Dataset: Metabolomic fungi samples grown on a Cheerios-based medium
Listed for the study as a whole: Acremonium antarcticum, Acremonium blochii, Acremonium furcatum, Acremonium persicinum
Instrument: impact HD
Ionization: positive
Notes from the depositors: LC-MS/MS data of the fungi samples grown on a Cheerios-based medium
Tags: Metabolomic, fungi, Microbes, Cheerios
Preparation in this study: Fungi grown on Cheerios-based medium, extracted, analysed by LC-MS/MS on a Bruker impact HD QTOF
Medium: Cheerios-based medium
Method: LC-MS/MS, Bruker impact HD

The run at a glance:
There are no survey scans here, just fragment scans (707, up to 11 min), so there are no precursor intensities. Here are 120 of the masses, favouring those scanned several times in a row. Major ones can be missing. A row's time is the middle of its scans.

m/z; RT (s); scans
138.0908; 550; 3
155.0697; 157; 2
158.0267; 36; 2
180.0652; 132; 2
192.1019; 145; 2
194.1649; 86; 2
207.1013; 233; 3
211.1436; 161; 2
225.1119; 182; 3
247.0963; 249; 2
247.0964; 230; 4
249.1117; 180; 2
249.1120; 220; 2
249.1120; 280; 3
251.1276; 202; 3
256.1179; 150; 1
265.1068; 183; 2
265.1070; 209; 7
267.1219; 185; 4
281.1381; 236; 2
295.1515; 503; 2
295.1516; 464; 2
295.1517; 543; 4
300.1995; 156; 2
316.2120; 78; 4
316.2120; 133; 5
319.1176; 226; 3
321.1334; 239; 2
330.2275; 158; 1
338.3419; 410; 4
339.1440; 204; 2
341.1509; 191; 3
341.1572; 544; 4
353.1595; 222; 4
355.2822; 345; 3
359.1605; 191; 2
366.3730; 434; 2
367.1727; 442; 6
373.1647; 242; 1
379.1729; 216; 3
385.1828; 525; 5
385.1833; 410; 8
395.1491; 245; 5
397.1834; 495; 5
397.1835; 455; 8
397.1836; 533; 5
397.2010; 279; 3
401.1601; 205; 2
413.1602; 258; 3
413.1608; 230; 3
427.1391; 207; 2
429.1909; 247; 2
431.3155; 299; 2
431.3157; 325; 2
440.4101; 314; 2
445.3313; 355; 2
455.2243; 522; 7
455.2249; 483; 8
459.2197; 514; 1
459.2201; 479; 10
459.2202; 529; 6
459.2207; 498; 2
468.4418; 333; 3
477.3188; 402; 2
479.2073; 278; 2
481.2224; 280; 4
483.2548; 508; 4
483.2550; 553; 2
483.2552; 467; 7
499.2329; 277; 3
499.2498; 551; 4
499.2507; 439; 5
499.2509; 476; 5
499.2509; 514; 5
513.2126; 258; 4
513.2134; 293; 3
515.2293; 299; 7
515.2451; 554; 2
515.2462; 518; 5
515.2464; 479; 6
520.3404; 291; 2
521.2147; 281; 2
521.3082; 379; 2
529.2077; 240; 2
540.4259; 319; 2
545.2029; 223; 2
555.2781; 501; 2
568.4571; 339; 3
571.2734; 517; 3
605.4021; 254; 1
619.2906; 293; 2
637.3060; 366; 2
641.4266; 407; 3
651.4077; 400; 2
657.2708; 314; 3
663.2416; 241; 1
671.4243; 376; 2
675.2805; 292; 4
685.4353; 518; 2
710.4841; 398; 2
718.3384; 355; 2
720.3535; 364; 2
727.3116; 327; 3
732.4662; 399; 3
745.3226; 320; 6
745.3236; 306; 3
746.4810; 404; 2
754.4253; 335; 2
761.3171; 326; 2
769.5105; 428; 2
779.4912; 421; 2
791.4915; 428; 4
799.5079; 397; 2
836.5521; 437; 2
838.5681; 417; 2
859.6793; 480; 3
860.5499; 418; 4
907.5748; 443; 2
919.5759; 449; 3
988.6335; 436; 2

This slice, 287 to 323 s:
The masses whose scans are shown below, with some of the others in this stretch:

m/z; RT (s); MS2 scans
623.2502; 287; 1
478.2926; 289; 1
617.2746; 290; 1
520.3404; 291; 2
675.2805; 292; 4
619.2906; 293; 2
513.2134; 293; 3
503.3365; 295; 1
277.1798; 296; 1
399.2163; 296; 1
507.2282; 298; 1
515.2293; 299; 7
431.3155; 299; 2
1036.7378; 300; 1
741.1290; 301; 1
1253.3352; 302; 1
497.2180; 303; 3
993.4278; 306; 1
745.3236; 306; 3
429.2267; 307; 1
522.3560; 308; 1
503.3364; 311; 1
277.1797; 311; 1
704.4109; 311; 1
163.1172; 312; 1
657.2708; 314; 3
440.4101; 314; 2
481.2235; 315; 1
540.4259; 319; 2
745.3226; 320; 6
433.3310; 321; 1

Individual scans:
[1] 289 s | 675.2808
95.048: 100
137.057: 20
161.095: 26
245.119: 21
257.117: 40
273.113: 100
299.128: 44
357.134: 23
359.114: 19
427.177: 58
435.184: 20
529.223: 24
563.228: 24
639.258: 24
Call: Likely formula C38H42O11 ([M+H]+, ion C38H43O11+). Confidence 0.71.
Peak assignments: 95.048: C6H7O+; 161.095: C11H13O+; 257.117: C16H17O3+; 273.113: C16H17O4+; 299.128: C18H19O4+; 357.134: C20H21O6+; 435.184: C19H31O11+; 529.223: C32H33O7+; 563.228: C32H35O9+; 639.258: C38H39O9+ (loss of 2 H2O)

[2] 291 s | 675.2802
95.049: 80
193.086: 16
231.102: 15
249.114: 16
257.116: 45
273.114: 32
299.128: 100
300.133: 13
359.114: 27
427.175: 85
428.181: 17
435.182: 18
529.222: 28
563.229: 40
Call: Likely formula C38H42O11 ([M+H]+, ion C38H43O11+). Confidence 0.74.
Peak assignments: 95.049: C6H7O+; 193.086: C11H13O3+; 231.102: C14H15O3+; 257.116: C16H17O3+; 299.128: C18H19O4+; 427.175: C24H27O7+; 428.181: C24H28O7+•; 529.222: C32H33O7+; 563.229: C32H35O9+

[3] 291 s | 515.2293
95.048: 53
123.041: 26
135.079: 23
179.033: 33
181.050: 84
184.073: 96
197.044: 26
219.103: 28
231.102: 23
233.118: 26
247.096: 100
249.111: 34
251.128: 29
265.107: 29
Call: Not annotated.

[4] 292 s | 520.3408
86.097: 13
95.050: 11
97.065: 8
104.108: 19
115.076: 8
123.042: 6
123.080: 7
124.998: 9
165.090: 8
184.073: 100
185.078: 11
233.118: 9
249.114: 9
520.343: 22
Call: Level 3: LPC 18:2 | C26H50NO7P | [M+H]+. The chain is known only by its carbons and double bonds.
Peak assignments: 86.097: C5H12N+; 95.050: C6H7O+; 97.065: C6H9O+; 104.108: C5H14NO+; 115.076: C6H11O2+; 165.090: C10H13O2+; 184.073: C5H15NO4P+; 233.118: C14H17O3+; 520.343: C26H51NO7P+ precursor

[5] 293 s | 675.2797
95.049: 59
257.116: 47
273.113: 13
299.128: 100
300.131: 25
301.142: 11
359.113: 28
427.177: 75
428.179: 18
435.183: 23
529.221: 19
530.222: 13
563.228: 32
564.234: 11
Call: Likely formula C38H42O11 ([M+H]+, ion C38H43O11+). Confidence 0.74.
Peak assignments: 95.049: C6H7O+; 257.116: C16H17O3+; 273.113: C16H17O4+; 299.128: C18H19O4+; 301.142: C18H21O4+; 359.113: C19H19O7+; 435.183: C19H31O11+; 529.221: C32H33O7+; 563.228: C32H35O9+

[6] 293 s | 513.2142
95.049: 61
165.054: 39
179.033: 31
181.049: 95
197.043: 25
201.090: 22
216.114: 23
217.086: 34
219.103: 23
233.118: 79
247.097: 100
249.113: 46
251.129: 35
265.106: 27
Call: The ion is C28H33O9+. Confidence 0.99.
Ranked candidates for C28H32O9 [M+H]+: Bisvertinolone, CC=CC=CC(=O)C1=C(O)C2(C)C3C(C(=O)C=CC=CC)=C(O)C(C)=C(O)C3(C)OC2(O)C(C)(O)C1=O: 0.29; something else: 0.71
Peak assignments: 95.049: C6H7O+; 165.054: C9H9O3+; 179.033: C9H7O4+; 181.049: C9H9O4+; 197.043: C9H9O5+; 201.090: C13H13O2+; 216.114: C14H16O2+•; 217.086: C13H13O3+; 233.118: C14H17O3+; 247.097: C14H15O4+; 249.113: C14H17O4+; 251.129: C14H19O4+; 265.106: C14H17O5+

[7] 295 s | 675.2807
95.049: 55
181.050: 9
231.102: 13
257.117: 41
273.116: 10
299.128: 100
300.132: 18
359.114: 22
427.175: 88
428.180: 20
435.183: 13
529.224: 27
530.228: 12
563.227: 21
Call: Likely formula C38H42O11 ([M+H]+, ion C38H43O11+). Confidence 0.75.
Peak assignments: 95.049: C6H7O+; 181.050: C9H9O4+; 231.102: C14H15O3+; 257.117: C16H17O3+; 273.116: C9H21O9+; 299.128: C18H19O4+; 427.175: C24H27O7+; 435.183: C19H31O11+; 529.224: C32H33O7+; 563.227: C32H35O9+

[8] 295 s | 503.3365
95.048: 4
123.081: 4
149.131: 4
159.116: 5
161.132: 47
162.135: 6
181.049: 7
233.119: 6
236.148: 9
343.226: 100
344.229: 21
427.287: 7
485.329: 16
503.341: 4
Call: Best ion formula, uncertain: C30H47O6+. Confidence 0.84.
Peak assignments: 95.048: C6H7O+; 149.131: C11H17+; 159.116: C12H15+; 161.132: C12H17+; 181.049: C9H9O4+; 343.226: C22H31O3+; 503.341: C30H47O6+ precursor

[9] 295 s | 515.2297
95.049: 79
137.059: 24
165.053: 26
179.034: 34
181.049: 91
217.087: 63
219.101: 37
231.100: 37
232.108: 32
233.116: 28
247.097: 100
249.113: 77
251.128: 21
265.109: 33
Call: Best ion formula, uncertain: C28H35O9+. Confidence 0.81.
Ranked candidates for C28H34O9 [M+H]+: CC=CC=CC(O)=C1C(=O)C(C)=C(O)C2(C)OC3(O)C(C)(O)C(=O)C(C(=O)CCC=CC)=C(O)C3(C)C12: 0.29; something else: 0.71
Peak assignments: 95.049: C6H7O+; 165.053: C9H9O3+; 179.034: C9H7O4+; 181.049: C9H9O4+; 217.087: C13H13O3+; 219.101: C13H15O3+; 231.100: C14H15O3+; 232.108: C14H16O3+•; 233.116: C14H17O3+; 247.097: C14H15O4+; 251.128: C14H19O4+

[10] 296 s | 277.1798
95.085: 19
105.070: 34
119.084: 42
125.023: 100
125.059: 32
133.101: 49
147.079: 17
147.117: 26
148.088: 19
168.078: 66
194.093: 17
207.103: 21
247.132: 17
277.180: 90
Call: Likely formula C17H24O3 ([M+H]+, ion C17H25O3+). Confidence 0.81. Class: Pyrans.
Ranked candidates for C17H24O3 [M+H]+: Acrepyrone A, CC=C(C)CC(C)=CC(C)c1cc(=O)c(C)c(OC)o1: 0.11; CCC(C)C=C(C)C=C(C)c1oc(=O)cc(OC)c1C (in silico): 0.03; something else: 0.86
Peak assignments: 95.085: C7H11+; 105.070: C8H9+; 119.084: C9H11+; 125.023: C6H5O3+; 125.059: C7H9O2+; 133.101: C10H13+; 147.079: C10H11O+; 147.117: C11H15+; 148.088: C10H12O+•; 168.078: C9H12O3+•; 194.093: C11H14O3+•; 247.132: C15H19O3+ (loss of C2H6); 277.180: C17H25O3+ precursor

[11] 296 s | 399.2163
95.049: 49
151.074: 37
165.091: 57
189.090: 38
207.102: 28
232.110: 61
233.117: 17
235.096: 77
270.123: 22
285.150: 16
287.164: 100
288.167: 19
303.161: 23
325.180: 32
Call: Likely formula C24H30O5 ([M+H]+, ion C24H31O5+). Confidence 0.86.
Ranked candidates for C24H30O5 [M+H]+: Dihydrotrichodermolide, CC=CC=CC(=O)CC1=C(C)C(=O)C2(C)OC(=O)C1(C)C2CC(=O)CCC=CC: 0.48; something else: 0.52
Peak assignments: 95.049: C6H7O+; 151.074: C9H11O2+; 165.091: C10H13O2+; 189.090: C12H13O2+; 207.102: C12H15O3+; 232.110: C14H16O3+•; 233.117: C14H17O3+; 235.096: C13H15O4+; 270.123: C17H18O3+•; 287.164: C18H23O3+; 325.180: C21H25O3+ (loss of C3H6O2)

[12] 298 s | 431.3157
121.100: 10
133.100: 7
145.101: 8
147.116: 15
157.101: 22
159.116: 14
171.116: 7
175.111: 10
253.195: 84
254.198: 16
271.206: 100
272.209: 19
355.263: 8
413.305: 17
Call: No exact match. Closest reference: diosgenin, CC1CCC2(OC1)OC1CC3C4CC=C5CC(O)CCC5(C)C4CCC3(C)C1C2C ([M+H]+ 415.3207), shifted by +15.9949 (+O). (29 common, 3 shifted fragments) So [M+H]+ of C27H42O4. Suggests an extra oxygen (hydroxylated or oxidized form). The formula is firmer than the structure.
Peak assignments: 121.100: C9H13+; 133.100: C10H13+; 145.101: C11H13+; 147.116: C11H15+; 157.101: C12H13+; 159.116: C12H15+; 171.116: C13H15+; 175.111: C12H15O+; 253.195: C19H25+; 271.206: C19H27O+

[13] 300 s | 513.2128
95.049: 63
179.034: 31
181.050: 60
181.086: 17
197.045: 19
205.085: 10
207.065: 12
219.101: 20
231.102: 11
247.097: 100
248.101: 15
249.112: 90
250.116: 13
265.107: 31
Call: The ion is C28H33O9+. Confidence 0.99.
Ranked candidates for C28H32O9 [M+H]+: Bisvertinolone, CC=CC=CC(=O)C1=C(O)C2(C)C3C(C(=O)C=CC=CC)=C(O)C(C)=C(O)C3(C)OC2(O)C(C)(O)C1=O: 0.29; something else: 0.71
Peak assignments: 95.049: C6H7O+; 179.034: C9H7O4+; 181.050: C9H9O4+; 181.086: C10H13O3+; 197.045: C9H9O5+; 205.085: C12H13O3+; 207.065: C11H11O4+; 219.101: C13H15O3+; 231.102: C14H15O3+; 247.097: C14H15O4+; 249.112: C14H17O4+; 265.107: C14H17O5+

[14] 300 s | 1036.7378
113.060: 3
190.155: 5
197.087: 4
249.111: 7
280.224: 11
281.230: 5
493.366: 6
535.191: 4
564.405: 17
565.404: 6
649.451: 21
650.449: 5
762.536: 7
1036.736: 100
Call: No annotation.

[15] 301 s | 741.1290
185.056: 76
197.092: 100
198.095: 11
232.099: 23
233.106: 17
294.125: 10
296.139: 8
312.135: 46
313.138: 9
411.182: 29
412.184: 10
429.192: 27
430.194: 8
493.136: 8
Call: Putatively Preussiadin A 130040 (C32H32N6O7S4, [M+H]+): CC(C)C12C(=O)N3C4Nc5ccccc5C4(C45c6ccccc6NC4N4C(=O)C6(CO)N(C)C(=O)C4(C5O)S6=S)C(O)C3(C(=O)N1C)S2=S Ambiguous: Leptosin C (CC(C)C12SSC3(C(=O)N1C)C(O)C1(C45c6ccccc6NC4N4C(=O)C6(CO)SSC4(C(=O)N6C)C5O)c4ccccc4NC1N3C2=O) fits too.

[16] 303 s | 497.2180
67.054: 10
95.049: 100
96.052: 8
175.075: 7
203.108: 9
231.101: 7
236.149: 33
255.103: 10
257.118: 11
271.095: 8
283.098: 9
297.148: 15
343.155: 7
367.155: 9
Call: The ion is C28H33O8+. Confidence 1.00.
Ranked candidates for C28H32O8 [M+H]+: bisorbibutenolide, CC=CC=CC(=O)C1C(C2(C)OC(=O)C(C)=C2O)C2C(=C(O)C=CC=CC)C(=O)C1(C)C(=O)C2(C)O: 0.27; CC=CC=CC(=O)C12C(O)=C(C)C(=O)C(C)(O)C1C1C(=C(O)C=CC=CC)C(=O)C2(C)C(=O)C1(C)O: 0.04; something else: 0.69
Peak assignments: 67.054: C5H7+; 95.049: C6H7O+; 175.075: C11H11O2+; 231.101: C14H15O3+; 257.118: C16H17O3+; 271.095: C16H15O4+; 297.148: C19H21O3+; 343.155: C20H23O5+; 367.155: C22H23O5+

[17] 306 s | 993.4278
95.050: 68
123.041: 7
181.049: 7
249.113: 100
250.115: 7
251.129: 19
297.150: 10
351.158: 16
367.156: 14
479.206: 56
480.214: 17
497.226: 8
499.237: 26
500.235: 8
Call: The ion is C56H65O16+. This ion alone may not settle the call. Confidence 0.96.
Peak assignments: 95.050: C6H7O+; 181.049: C9H9O4+; 251.129: C14H19O4+; 351.158: C22H23O4+; 479.206: C28H31O7+; 480.214: C28H32O7+•; 497.226: C39H29+; 499.237: C21H39O13+

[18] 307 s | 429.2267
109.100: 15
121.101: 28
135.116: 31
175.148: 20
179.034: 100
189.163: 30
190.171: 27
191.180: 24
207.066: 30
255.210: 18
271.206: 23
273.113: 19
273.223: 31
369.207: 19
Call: Tentatively CC(=O)OC1CCC2(C)C(CCC(C)C23Cc2c(O)cc4c(c2O3)COC4=O)C1(C)C or a related isomer (C25H32O6, [M+H]+). Confidence 0.63.
Peak assignments: 109.100: C8H13+; 121.101: C9H13+; 135.116: C10H15+; 175.148: C13H19+; 179.034: C9H7O4+; 189.163: C14H21+; 190.171: C14H22+•; 191.180: C14H23+; 207.066: C11H11O4+; 255.210: C19H27+; 271.206: C19H27O+; 273.113: C16H17O4+; 369.207: C23H29O4+ (loss of C2H4O2)

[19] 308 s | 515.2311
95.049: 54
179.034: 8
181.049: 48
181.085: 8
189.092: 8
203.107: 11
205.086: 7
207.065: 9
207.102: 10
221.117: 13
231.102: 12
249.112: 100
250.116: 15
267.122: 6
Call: The ion is C28H35O9+. Confidence 1.00.
Peak assignments: 95.049: C6H7O+; 179.034: C9H7O4+; 181.049: C9H9O4+; 181.085: C10H13O3+; 203.107: C13H15O2+; 205.086: C12H13O3+; 207.065: C11H11O4+; 207.102: C12H15O3+; 221.117: C13H17O3+; 231.102: C14H15O3+; 249.112: C14H17O4+; 267.122: C14H19O5+

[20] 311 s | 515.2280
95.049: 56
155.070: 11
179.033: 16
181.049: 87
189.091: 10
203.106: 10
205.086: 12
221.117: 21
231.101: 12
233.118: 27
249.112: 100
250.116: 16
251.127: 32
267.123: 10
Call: The ion is C28H35O9+. Confidence 1.00.
Peak assignments: 95.049: C6H7O+; 155.070: C8H11O3+; 179.033: C9H7O4+; 181.049: C9H9O4+; 189.091: C12H13O2+; 203.106: C13H15O2+; 205.086: C12H13O3+; 221.117: C13H17O3+; 231.101: C14H15O3+; 233.118: C14H17O3+; 249.112: C14H17O4+; 251.127: C14H19O4+; 267.123: C14H19O5+

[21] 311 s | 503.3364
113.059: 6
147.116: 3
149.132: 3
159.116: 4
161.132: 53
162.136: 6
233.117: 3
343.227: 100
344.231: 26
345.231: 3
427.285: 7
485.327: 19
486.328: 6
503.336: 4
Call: Best ion formula, uncertain: C30H47O6+. Confidence 0.84.
Peak assignments: 113.059: C6H9O2+; 161.132: C12H17+; 343.227: C22H31O3+; 427.285: C27H39O4+ (loss of C3H8O2); 485.327: C30H45O5+ (loss of H2O); 503.336: C30H47O6+ precursor

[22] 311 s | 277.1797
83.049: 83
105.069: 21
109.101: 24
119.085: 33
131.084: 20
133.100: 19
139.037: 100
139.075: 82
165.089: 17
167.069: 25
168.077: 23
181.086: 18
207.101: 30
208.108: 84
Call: Best ion formula, uncertain: C17H25O3+. Confidence 0.90.
Ranked candidates for C17H24O3 [M+H]+: Acrepyrone A, CC=C(C)CC(C)=CC(C)c1cc(=O)c(C)c(OC)o1: 0.07; Onchidal, C=C1CCCC(C)(C)C1CC=C(C=O)C=COC(C)=O: 0.05; something else: 0.88
Peak assignments: 83.049: C5H7O+; 105.069: C8H9+; 109.101: C8H13+; 119.085: C9H11+; 131.084: C10H11+; 133.100: C10H13+; 139.075: C8H11O2+; 168.077: C9H12O3+•; 181.086: C10H13O3+ (loss of C7H12); 207.101: C12H15O3+ (loss of C5H10); 208.108: C12H16O3+•

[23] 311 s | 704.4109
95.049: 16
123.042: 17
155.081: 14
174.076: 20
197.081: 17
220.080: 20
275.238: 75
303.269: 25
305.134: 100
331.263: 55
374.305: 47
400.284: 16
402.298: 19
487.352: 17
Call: Fragments with one fitting formula: 95.049 C6H7O+.

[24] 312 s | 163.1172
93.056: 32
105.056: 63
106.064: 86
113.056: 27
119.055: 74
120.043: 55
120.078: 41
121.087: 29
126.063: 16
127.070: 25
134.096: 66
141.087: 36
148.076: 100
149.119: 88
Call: No confident match or formula.

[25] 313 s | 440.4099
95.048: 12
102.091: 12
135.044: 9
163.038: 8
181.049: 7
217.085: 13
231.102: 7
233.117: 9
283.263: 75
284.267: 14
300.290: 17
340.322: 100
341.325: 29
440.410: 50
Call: Best ion formula, uncertain: C27H54NO3+. This scan alone may not settle the call. Confidence 0.80.
Peak assignments: 95.048: C6H7O+; 283.263: C18H35O2+; 300.290: C18H38NO2+; 340.322: C21H42NO2+; 440.410: C27H54NO3+ precursor

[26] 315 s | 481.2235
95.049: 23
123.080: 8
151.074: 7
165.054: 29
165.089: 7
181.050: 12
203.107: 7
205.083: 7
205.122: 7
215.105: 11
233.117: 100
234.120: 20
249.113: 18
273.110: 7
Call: Best ion formula, uncertain: C28H33O7+. This ion alone may not settle the call. Confidence 0.76.
Peak assignments: 95.049: C6H7O+; 165.054: C9H9O3+; 181.050: C9H9O4+; 203.107: C13H15O2+; 205.122: C13H17O2+; 215.105: C14H15O2+; 233.117: C14H17O3+; 273.110: C16H17O4+

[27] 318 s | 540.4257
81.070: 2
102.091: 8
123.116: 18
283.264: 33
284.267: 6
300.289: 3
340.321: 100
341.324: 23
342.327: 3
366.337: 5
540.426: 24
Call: Likely formula C31H57NO6 ([M+H]+, ion C31H58NO6+). Confidence 0.81. Class: Fatty Acyls.
Ranked candidates for C31H57NO6 [M+H]+: CCCCCCCCCCCCCCCC(=O)OCCN1C(C)(C)CC(OC(=O)CCC(=O)O)CC1(C)C (in silico): 0.23; something else: 0.77
Peak assignments: 102.091: C5H12NO+; 123.116: C9H15+; 283.264: C18H35O2+; 340.321: C21H42NO2+; 366.337: C23H44NO2+; 540.426: C31H58NO6+ precursor

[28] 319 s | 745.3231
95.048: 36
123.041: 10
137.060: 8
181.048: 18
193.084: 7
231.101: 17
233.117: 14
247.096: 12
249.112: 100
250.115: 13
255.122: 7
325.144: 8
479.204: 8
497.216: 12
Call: Likely formula C42H48O12 ([M+H]+, ion C42H49O12+). Confidence 0.91.
Peak assignments: 95.048: C6H7O+; 181.048: C9H9O4+; 231.101: C14H15O3+; 233.117: C14H17O3+; 247.096: C14H15O4+; 249.112: C14H17O4+; 255.122: C13H19O5+; 325.144: C20H21O4+; 479.204: C28H31O7+; 497.216: C28H33O8+

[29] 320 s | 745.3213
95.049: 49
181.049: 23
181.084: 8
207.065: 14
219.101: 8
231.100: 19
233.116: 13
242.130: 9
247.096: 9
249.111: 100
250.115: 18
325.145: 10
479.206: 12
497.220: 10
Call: Likely formula C42H48O12 ([M+H]+, ion C42H49O12+). Confidence 0.91.
Peak assignments: 95.049: C6H7O+; 181.049: C9H9O4+; 207.065: C11H11O4+; 219.101: C13H15O3+; 231.100: C14H15O3+; 233.116: C14H17O3+; 247.096: C14H15O4+; 249.111: C14H17O4+; 479.206: C28H31O7+

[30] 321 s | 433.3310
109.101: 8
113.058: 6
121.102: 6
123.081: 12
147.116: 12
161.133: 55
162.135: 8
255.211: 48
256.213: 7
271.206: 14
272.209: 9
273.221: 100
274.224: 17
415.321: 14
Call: Likely formula C27H44O4 ([M+H]+, ion C27H45O4+). Confidence 0.91.
Peak assignments: 109.101: C8H13+; 147.116: C11H15+; 255.211: C19H27+; 271.206: C19H27O+; 273.221: C19H29O+; 415.321: C27H43O3+ (loss of H2O)

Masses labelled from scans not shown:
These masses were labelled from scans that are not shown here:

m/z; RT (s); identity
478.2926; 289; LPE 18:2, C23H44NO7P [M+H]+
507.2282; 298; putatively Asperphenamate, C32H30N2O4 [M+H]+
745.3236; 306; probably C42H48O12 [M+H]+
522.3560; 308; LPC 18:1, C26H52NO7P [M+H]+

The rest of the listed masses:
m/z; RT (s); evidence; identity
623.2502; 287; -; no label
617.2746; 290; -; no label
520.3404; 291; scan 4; LPC 18:2, C26H50NO7P [M+H]+
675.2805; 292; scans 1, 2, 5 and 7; probably C38H42O11 [M+H]+
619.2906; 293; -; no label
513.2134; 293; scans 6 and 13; C28H33O9+
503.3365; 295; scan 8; tentatively C30H47O6+
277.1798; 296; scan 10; probably C17H24O3 [M+H]+
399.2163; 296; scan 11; probably C24H30O5 [M+H]+
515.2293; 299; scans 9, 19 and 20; tentatively C28H35O9+
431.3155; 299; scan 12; probably C27H42O4 [M+H]+
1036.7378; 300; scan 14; no label
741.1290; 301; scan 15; putatively Preussiadin A 130040 or an isomer, C32H32N6O7S4 [M+H]+
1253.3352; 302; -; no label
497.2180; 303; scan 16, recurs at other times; C28H33O8+ (perhaps background, or a peak's tail)
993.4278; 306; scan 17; probably C56H65O16+
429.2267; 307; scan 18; tentatively CC(=O)OC1CCC2(C)C(CCC(C)C23Cc2c(O)cc4c(c2O3)COC4=O)C1(C)C or an isomer, C25H32O6 [M+H]+
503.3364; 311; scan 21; tentatively C30H47O6+
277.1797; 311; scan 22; tentatively C17H25O3+
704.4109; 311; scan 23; no label
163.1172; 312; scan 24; no label
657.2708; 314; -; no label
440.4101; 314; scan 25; tentatively C27H54NO3+
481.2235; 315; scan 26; tentatively C28H33O7+
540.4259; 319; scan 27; probably C31H57NO6 [M+H]+
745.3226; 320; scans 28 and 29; probably C42H48O12 [M+H]+
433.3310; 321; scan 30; probably C27H44O4 [M+H]+